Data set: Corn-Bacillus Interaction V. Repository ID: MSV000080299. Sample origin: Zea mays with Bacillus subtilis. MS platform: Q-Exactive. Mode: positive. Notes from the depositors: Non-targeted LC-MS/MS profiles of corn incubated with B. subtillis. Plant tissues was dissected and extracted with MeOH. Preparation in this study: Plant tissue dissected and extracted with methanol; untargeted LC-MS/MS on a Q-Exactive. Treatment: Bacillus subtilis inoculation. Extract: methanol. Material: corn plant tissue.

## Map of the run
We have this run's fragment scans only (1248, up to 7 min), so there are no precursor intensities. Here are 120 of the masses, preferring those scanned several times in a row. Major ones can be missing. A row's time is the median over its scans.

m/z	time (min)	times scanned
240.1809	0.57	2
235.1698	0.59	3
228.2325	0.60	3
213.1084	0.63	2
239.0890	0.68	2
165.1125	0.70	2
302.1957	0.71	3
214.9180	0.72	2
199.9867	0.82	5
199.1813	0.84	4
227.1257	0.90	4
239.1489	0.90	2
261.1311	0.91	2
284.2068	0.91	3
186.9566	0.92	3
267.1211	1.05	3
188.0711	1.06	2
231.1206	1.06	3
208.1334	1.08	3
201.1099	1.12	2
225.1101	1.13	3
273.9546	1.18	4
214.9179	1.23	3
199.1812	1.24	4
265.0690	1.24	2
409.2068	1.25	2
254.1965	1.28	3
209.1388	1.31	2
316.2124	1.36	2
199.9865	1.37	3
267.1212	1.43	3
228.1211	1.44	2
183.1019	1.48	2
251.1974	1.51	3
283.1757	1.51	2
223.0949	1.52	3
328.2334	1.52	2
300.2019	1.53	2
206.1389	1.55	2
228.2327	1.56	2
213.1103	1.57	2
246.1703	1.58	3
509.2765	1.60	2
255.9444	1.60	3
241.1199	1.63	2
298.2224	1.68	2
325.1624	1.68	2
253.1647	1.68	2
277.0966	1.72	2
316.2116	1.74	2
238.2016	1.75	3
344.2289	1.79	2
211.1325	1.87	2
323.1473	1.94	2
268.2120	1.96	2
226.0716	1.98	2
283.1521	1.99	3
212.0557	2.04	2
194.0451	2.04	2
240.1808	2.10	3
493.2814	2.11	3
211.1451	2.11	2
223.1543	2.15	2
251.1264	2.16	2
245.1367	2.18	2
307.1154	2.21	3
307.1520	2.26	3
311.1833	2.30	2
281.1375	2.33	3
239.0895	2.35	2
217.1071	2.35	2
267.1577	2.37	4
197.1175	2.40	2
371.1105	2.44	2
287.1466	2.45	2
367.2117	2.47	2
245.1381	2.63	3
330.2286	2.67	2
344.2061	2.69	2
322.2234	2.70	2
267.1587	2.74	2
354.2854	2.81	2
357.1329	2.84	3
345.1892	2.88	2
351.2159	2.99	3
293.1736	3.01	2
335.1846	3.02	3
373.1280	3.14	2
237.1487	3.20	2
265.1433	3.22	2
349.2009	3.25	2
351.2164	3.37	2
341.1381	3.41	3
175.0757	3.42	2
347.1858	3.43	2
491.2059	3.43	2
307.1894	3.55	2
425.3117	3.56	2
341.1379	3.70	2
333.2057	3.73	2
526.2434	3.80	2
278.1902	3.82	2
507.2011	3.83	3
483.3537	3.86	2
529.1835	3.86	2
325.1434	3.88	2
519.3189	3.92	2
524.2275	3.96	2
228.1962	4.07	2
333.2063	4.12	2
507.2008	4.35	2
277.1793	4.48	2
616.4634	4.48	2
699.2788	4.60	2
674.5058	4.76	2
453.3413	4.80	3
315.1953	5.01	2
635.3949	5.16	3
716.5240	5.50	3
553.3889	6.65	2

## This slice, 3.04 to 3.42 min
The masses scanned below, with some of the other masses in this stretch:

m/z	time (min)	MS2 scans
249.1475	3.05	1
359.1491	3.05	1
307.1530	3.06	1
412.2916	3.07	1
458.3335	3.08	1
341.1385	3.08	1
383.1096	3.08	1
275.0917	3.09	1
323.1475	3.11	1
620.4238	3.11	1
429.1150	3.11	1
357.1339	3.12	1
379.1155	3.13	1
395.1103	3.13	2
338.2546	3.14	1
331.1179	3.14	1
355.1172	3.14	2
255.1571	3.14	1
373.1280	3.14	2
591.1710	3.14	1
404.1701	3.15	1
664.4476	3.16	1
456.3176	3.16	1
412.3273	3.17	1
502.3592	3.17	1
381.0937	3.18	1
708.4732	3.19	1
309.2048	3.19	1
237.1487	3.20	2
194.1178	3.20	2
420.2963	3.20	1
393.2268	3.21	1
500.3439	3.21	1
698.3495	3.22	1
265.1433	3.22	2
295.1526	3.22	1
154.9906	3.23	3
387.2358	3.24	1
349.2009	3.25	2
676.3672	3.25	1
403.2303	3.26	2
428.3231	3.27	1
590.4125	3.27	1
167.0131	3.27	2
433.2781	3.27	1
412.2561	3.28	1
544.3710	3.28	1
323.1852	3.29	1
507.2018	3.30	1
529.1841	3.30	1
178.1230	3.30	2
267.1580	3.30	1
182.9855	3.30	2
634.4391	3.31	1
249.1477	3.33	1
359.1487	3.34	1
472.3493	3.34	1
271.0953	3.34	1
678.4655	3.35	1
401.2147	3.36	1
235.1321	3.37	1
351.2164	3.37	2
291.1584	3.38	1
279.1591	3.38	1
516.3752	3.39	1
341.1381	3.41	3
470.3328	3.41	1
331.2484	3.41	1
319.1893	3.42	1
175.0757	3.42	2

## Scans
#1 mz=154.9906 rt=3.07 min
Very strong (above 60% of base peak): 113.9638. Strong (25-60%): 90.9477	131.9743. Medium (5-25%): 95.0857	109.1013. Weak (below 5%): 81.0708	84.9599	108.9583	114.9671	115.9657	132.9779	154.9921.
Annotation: Probably not a sample metabolite as such: iron adduct ion, FeC4H7N2O+. Estimated probability 0.92.

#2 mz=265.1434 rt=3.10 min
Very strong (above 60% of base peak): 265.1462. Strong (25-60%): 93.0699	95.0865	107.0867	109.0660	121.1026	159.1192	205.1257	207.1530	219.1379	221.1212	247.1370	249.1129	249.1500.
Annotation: Losses from the precursor: CH2O2 to 219.1379. Low-mass fragments fit 95.0865 C7H11+, 93.0699 C7H9+.

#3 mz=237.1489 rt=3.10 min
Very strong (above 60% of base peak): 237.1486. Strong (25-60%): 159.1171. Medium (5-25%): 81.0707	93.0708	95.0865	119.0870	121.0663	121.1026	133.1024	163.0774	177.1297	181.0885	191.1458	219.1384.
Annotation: Ion formula C14H21O3+; adduct and structure open. A better scan would help confirm this.

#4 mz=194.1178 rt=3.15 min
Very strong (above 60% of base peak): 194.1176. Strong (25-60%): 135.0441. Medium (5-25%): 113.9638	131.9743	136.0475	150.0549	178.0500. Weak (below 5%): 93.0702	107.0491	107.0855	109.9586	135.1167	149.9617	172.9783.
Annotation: Ion C11H16NO2+, likely [M+H]+ of C11H15NO2; structure open. Estimated probability 0.73.
Annotated peaks:
  93.0702 = C7H9+
  107.0491 = C7H7O+
  135.0441 = C8H7O2+
  135.1167 = C10H15+
  150.0549 = C8H8NO2+
  194.1176 = precursor

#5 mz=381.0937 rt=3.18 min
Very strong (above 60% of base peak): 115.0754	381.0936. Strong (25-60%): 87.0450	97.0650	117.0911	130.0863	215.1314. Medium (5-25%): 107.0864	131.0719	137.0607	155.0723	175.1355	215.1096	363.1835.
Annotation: Low-mass fragments fit 137.0607 C8H9O2+, 107.0864 C8H11+, 97.0650 C6H9O+, 87.0450 C4H7O2+.

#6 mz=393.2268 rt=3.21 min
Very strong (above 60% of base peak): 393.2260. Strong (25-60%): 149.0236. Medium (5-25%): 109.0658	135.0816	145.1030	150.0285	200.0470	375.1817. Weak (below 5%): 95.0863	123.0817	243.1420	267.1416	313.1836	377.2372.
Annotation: Best ion formula, uncertain: C22H33O6+.

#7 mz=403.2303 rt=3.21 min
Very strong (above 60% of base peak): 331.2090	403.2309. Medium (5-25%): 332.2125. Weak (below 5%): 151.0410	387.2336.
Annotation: Ion C18H36NaO8+, likely [M+Na]+ of C18H36O8; structure open. Estimated probability 0.96.
Annotated peaks:
  331.2090 = C15H32NaO6+
  403.2309 = precursor
Possible structures for C18H36O8 [M+Na]+ (probability):
  CCC(C)COCCOCCOCCOCCOCCOCCC(=O)O 24%
  CC(O)COC(C)COC(C)COC(C)COC(C)COCCC(=O)O 23%
  CCCCCOCCOCCOCCOCCOCCOCCC(=O)O 4%
  not listed 49%

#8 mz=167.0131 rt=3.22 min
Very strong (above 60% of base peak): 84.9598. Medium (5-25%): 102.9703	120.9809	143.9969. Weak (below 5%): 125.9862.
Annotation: Probably not a sample metabolite as such: calcium adduct ion, CaC5H7N2O2+. Estimated probability 0.89.

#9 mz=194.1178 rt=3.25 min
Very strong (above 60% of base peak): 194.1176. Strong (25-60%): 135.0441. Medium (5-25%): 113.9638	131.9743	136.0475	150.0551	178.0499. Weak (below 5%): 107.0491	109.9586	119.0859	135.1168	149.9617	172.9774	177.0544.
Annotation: Ion C11H16NO2+, likely [M+H]+ of C11H15NO2; structure open. Estimated probability 0.72.
Annotated peaks:
  107.0491 = C7H7O+
  135.0441 = C8H7O2+
  135.1168 = C10H15+
  150.0551 = C8H8NO2+
  194.1176 = precursor

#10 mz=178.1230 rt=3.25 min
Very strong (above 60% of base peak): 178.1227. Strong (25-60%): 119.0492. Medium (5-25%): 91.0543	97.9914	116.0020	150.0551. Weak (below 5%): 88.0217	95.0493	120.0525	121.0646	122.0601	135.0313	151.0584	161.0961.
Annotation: Ion formula C11H16NO+; adduct and structure open. Estimated probability 0.96.
Annotated peaks:
  91.0543 = C7H7+
  95.0493 = C6H7O+
  119.0492 = C8H7O+
  122.0601 = C7H8NO+
  178.1227 = precursor

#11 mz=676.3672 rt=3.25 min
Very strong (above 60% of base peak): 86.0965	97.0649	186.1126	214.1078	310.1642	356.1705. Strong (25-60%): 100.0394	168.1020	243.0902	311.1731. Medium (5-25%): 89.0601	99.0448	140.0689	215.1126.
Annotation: Low-mass fragments fit 100.0394 C4H6NO2+, 99.0448 C5H7O2+, 89.0601 C4H9O2+, 86.0965 C5H12N+. Commonly read as 86.0965 (leucine or isoleucine immonium), though other structures fit.

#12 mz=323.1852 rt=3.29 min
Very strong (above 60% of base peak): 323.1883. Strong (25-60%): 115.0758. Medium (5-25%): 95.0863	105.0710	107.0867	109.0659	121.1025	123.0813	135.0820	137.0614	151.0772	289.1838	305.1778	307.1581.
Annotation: Low-mass fragments fit 123.0813 C8H11O+, 115.0758 C6H11O2+, 95.0863 C7H11+.

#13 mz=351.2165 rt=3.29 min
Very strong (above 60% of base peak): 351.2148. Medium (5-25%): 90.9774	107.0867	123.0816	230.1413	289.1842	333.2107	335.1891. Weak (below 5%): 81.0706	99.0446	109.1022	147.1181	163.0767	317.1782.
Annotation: Best ion formula, uncertain: C20H31O5+.

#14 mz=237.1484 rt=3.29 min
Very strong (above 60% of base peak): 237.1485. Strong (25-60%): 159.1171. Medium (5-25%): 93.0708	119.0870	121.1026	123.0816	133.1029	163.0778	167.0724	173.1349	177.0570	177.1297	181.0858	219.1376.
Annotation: Ion formula C14H21O3+; adduct and structure open. A better scan would help confirm this.

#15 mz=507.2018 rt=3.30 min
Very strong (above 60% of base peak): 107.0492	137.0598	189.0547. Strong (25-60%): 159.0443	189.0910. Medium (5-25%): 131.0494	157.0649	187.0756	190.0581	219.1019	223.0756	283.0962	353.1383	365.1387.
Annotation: Ion C29H31O8+, likely [M+H]+ of C29H30O8; structure open. Estimated probability 0.90.
Annotated peaks:
  107.0492 = C7H7O+
  131.0494 = C9H7O+
  137.0598 = C8H9O2+
  157.0649 = C11H9O+
  159.0443 = C10H7O2+
  187.0756 = C12H11O2+
  189.0547 = C11H9O3+
  189.0910 = C12H13O2+
  219.1019 = C13H15O3+
  223.0756 = C15H11O2+
  283.0962 = C17H15O4+
  353.1383 = C21H21O5+
  365.1387 = C22H21O5+

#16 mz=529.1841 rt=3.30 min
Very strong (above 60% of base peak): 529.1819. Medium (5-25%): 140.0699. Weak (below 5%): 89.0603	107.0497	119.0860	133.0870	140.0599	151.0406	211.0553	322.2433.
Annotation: Appears at about the same time as scan 15, and together they fit one molecule, C29H30O8, as [M+H]+ there and [M+Na]+ here. So this ion is probably C29H30NaO8+.

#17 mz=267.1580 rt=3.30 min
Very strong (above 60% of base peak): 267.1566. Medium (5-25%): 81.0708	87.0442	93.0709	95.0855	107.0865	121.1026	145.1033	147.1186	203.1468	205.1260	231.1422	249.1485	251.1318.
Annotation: Low-mass fragments fit 95.0855 C7H11+, 87.0442 C4H7O2+, 81.0708 C6H9+.

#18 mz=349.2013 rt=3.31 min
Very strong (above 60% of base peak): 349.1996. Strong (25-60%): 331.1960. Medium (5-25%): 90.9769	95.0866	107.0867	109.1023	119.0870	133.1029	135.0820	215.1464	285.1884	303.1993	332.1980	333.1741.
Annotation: Ion formula C20H29O5+; adduct and structure open.

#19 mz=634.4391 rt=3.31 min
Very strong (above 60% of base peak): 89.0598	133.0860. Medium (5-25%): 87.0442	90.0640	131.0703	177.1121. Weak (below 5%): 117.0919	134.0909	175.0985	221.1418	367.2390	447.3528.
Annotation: Best ion formula, uncertain: C29H64NO13+. Estimated probability 0.66.
Annotated peaks:
  87.0442 = C4H7O2+
  89.0598 = C4H9O2+
  131.0703 = C6H11O3+
  133.0860 = C6H13O3+
  177.1121 = C8H17O4+
Possible structures for C29H60O13 [M+NH4]+ (probability):
  CC(CO)OCC(C)OCC(C)OCC(C)OCC(C)OCCOCCOCCOCCOCCOCCOCCO (in silico) 13%
  CCC(C)COCCOCCOCCOCCOCCOCCOCCOCCOCCOCCOCCOCCO 4%
  not listed 83%

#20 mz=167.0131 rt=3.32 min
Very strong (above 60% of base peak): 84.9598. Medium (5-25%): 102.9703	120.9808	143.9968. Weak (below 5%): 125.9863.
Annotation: Reads as inorganic or metal-containing ion. Estimated probability 0.80.

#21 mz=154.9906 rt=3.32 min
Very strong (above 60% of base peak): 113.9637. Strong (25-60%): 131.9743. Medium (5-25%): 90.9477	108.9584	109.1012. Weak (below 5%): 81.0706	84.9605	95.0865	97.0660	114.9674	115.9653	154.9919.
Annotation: Probably not a sample metabolite as such: iron adduct ion, FeC4H7N2O+. Estimated probability 0.92.

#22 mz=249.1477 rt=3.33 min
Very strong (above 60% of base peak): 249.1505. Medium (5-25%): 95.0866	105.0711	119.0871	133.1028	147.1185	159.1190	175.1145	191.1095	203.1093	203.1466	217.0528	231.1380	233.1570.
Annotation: Losses from the precursor: H2O to 231.1380.

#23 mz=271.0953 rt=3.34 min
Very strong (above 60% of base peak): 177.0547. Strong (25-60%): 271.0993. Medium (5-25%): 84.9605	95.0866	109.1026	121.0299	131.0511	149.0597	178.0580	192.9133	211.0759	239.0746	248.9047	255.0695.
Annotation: Best ion formula, uncertain: C16H15O4+. Another ion of the same compound would help confirm this. Estimated probability 0.54.
Annotated peaks:
  149.0597 = C9H9O2+
  177.0547 = C10H9O3+
  211.0759 = C14H11O2+
  271.0993 = precursor

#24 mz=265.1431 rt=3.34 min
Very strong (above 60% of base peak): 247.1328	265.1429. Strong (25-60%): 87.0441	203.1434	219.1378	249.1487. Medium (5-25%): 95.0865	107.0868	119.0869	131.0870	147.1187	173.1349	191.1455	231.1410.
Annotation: Ion formula C15H21O4+; adduct and structure open.

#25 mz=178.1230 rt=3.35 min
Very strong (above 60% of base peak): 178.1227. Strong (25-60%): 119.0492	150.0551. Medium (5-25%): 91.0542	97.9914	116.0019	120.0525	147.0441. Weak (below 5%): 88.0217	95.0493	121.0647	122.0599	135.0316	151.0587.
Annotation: Ion formula C11H16NO+; adduct and structure open. Estimated probability 0.96.
Annotated peaks:
  91.0542 = C7H7+
  95.0493 = C6H7O+
  119.0492 = C8H7O+
  122.0599 = C7H8NO+
  178.1227 = precursor

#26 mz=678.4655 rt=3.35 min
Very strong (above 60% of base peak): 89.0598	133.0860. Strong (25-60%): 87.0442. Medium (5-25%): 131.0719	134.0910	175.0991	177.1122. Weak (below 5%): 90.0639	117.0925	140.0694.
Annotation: Ion C31H68NO14+, likely [M+NH4]+ of C31H64O14; structure open. Estimated probability 0.86. Class: Organooxygen compounds. A better scan would help confirm this.
Annotated peaks:
  87.0442 = C4H7O2+
  89.0598 = C4H9O2+
  133.0860 = C6H13O3+
  177.1122 = C8H17O4+

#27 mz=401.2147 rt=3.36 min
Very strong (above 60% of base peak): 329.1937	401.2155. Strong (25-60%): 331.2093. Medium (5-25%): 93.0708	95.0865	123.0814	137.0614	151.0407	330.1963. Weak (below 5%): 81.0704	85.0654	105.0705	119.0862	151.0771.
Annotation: Best ion formula, uncertain: C18H34NaO8+. Estimated probability 0.57.
Annotated peaks:
  81.0704 = C6H9+
  93.0708 = C7H9+
  95.0865 = C7H11+
  119.0862 = C9H11+
  123.0814 = C8H11O+
  329.1937 = C15H30NaO6+
  331.2093 = C15H32NaO6+
  401.2155 = precursor

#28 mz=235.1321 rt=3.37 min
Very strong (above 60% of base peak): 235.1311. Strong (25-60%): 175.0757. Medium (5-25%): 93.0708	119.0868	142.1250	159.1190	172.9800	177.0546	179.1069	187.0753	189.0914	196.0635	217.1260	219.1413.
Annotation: Low-mass fragments fit 93.0708 C7H9+.

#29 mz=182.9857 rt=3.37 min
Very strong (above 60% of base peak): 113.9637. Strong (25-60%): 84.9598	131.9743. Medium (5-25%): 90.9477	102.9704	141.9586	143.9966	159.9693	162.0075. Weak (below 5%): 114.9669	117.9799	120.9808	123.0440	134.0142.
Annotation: Reads as inorganic or metal-containing ion. Estimated probability 0.80.

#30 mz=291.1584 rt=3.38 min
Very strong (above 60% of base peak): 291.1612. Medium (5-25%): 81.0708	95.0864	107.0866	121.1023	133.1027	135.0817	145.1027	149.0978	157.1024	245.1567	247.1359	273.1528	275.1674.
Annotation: Ion formula C17H23O4+; adduct and structure open. A better scan would help confirm this.

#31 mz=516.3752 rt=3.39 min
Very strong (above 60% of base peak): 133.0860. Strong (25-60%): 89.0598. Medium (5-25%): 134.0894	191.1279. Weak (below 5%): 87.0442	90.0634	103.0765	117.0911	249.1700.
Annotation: Best ion formula, uncertain: C24H54NO10+. Estimated probability 0.75. Class: Organooxygen compounds.
Annotated peaks:
  89.0598 = C4H9O2+
  117.0911 = C6H13O2+
  133.0860 = C6H13O3+
  191.1279 = C9H19O4+
Possible structures for C24H50O10 [M+NH4]+ (probability):
  CC(CO)OCC(C)OCC(C)OCC(C)OCC(C)OCC(C)OCCOCCOCCO (in silico) 15%
  not listed 85%

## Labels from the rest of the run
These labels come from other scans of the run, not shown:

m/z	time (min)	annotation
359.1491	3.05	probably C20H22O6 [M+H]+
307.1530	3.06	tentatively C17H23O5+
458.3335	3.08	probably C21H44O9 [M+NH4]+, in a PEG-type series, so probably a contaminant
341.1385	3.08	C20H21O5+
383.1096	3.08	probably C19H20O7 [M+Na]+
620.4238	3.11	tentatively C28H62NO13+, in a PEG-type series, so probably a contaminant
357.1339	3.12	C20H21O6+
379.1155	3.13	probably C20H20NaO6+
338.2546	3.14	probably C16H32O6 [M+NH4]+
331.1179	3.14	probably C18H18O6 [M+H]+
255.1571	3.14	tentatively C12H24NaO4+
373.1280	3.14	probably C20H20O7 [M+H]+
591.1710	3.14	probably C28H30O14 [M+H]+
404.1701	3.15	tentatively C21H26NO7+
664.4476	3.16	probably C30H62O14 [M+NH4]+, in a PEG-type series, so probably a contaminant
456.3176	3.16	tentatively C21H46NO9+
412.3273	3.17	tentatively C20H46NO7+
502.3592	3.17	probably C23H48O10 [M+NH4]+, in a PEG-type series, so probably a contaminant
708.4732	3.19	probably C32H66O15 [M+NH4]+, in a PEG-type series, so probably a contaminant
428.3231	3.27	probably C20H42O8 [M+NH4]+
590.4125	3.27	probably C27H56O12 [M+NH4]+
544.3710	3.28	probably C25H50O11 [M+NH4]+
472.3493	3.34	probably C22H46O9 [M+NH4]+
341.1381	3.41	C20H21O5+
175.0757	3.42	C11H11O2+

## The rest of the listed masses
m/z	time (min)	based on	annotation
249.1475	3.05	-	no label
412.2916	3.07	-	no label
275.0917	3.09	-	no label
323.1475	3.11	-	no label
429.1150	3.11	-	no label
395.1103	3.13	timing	probably [M+Na]+ of the molecule that gives 373.1280 (C20H20O7)
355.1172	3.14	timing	probably [M+H-H2O]+ of the molecule that gives 373.1280 (C20H20O7)
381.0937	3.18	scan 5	no label
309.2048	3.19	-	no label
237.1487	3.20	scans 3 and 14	probably C14H21O3+
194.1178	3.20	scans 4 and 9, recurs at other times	probably C11H15NO2 [M+H]+ (perhaps background, or a peak's tail)
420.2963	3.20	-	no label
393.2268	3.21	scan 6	tentatively C22H33O6+
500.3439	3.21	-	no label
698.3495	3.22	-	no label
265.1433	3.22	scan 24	probably C15H21O4+
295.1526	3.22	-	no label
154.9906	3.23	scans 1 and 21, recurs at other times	probably an iron adduct ion (perhaps background, or a peak's tail)
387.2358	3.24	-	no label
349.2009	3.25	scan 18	probably C20H29O5+
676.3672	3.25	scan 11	no label
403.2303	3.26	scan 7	probably C18H36O8 [M+Na]+
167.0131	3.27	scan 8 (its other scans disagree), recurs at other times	probably a calcium adduct ion (perhaps background, or a peak's tail)
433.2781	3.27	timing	probably [M+Na]+ of the molecule that gives 428.3231 (C20H42O8)
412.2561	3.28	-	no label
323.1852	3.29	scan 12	no label
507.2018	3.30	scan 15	probably C29H30O8 [M+H]+
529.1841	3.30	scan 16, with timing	probably [M+Na]+ of the molecule that gives 507.2018 (C29H30O8)
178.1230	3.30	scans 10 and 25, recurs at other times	C11H16NO+ (perhaps background, or a peak's tail)
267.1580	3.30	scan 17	no label
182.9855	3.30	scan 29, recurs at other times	probably an inorganic or metal-containing ion (perhaps background, or a peak's tail)
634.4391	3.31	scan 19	tentatively C29H64NO13+
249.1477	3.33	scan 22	no label
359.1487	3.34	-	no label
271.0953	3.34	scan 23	tentatively C16H15O4+
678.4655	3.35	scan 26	probably C31H64O14 [M+NH4]+
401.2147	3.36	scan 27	tentatively C18H34NaO8+
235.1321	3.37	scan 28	no label
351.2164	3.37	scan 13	tentatively C20H31O5+
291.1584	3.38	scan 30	probably C17H23O4+
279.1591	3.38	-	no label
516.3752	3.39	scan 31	tentatively C24H54NO10+
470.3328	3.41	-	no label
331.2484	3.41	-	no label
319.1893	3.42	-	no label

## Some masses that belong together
- At 3.14 min, 3 masses probably come from one molecule, C20H20O7: 373.1280 [M+H]+, 395.1103 [M+Na]+ and 355.1172 [M+H-H2O]+.
- At 3.27 min, 2 masses probably come from one molecule, C20H42O8: 428.3231 [M+NH4]+ and 433.2781 [M+Na]+.
- At 3.30 min, 2 masses probably come from one molecule, C29H30O8: 507.2018 [M+H]+ and 529.1841 [M+Na]+.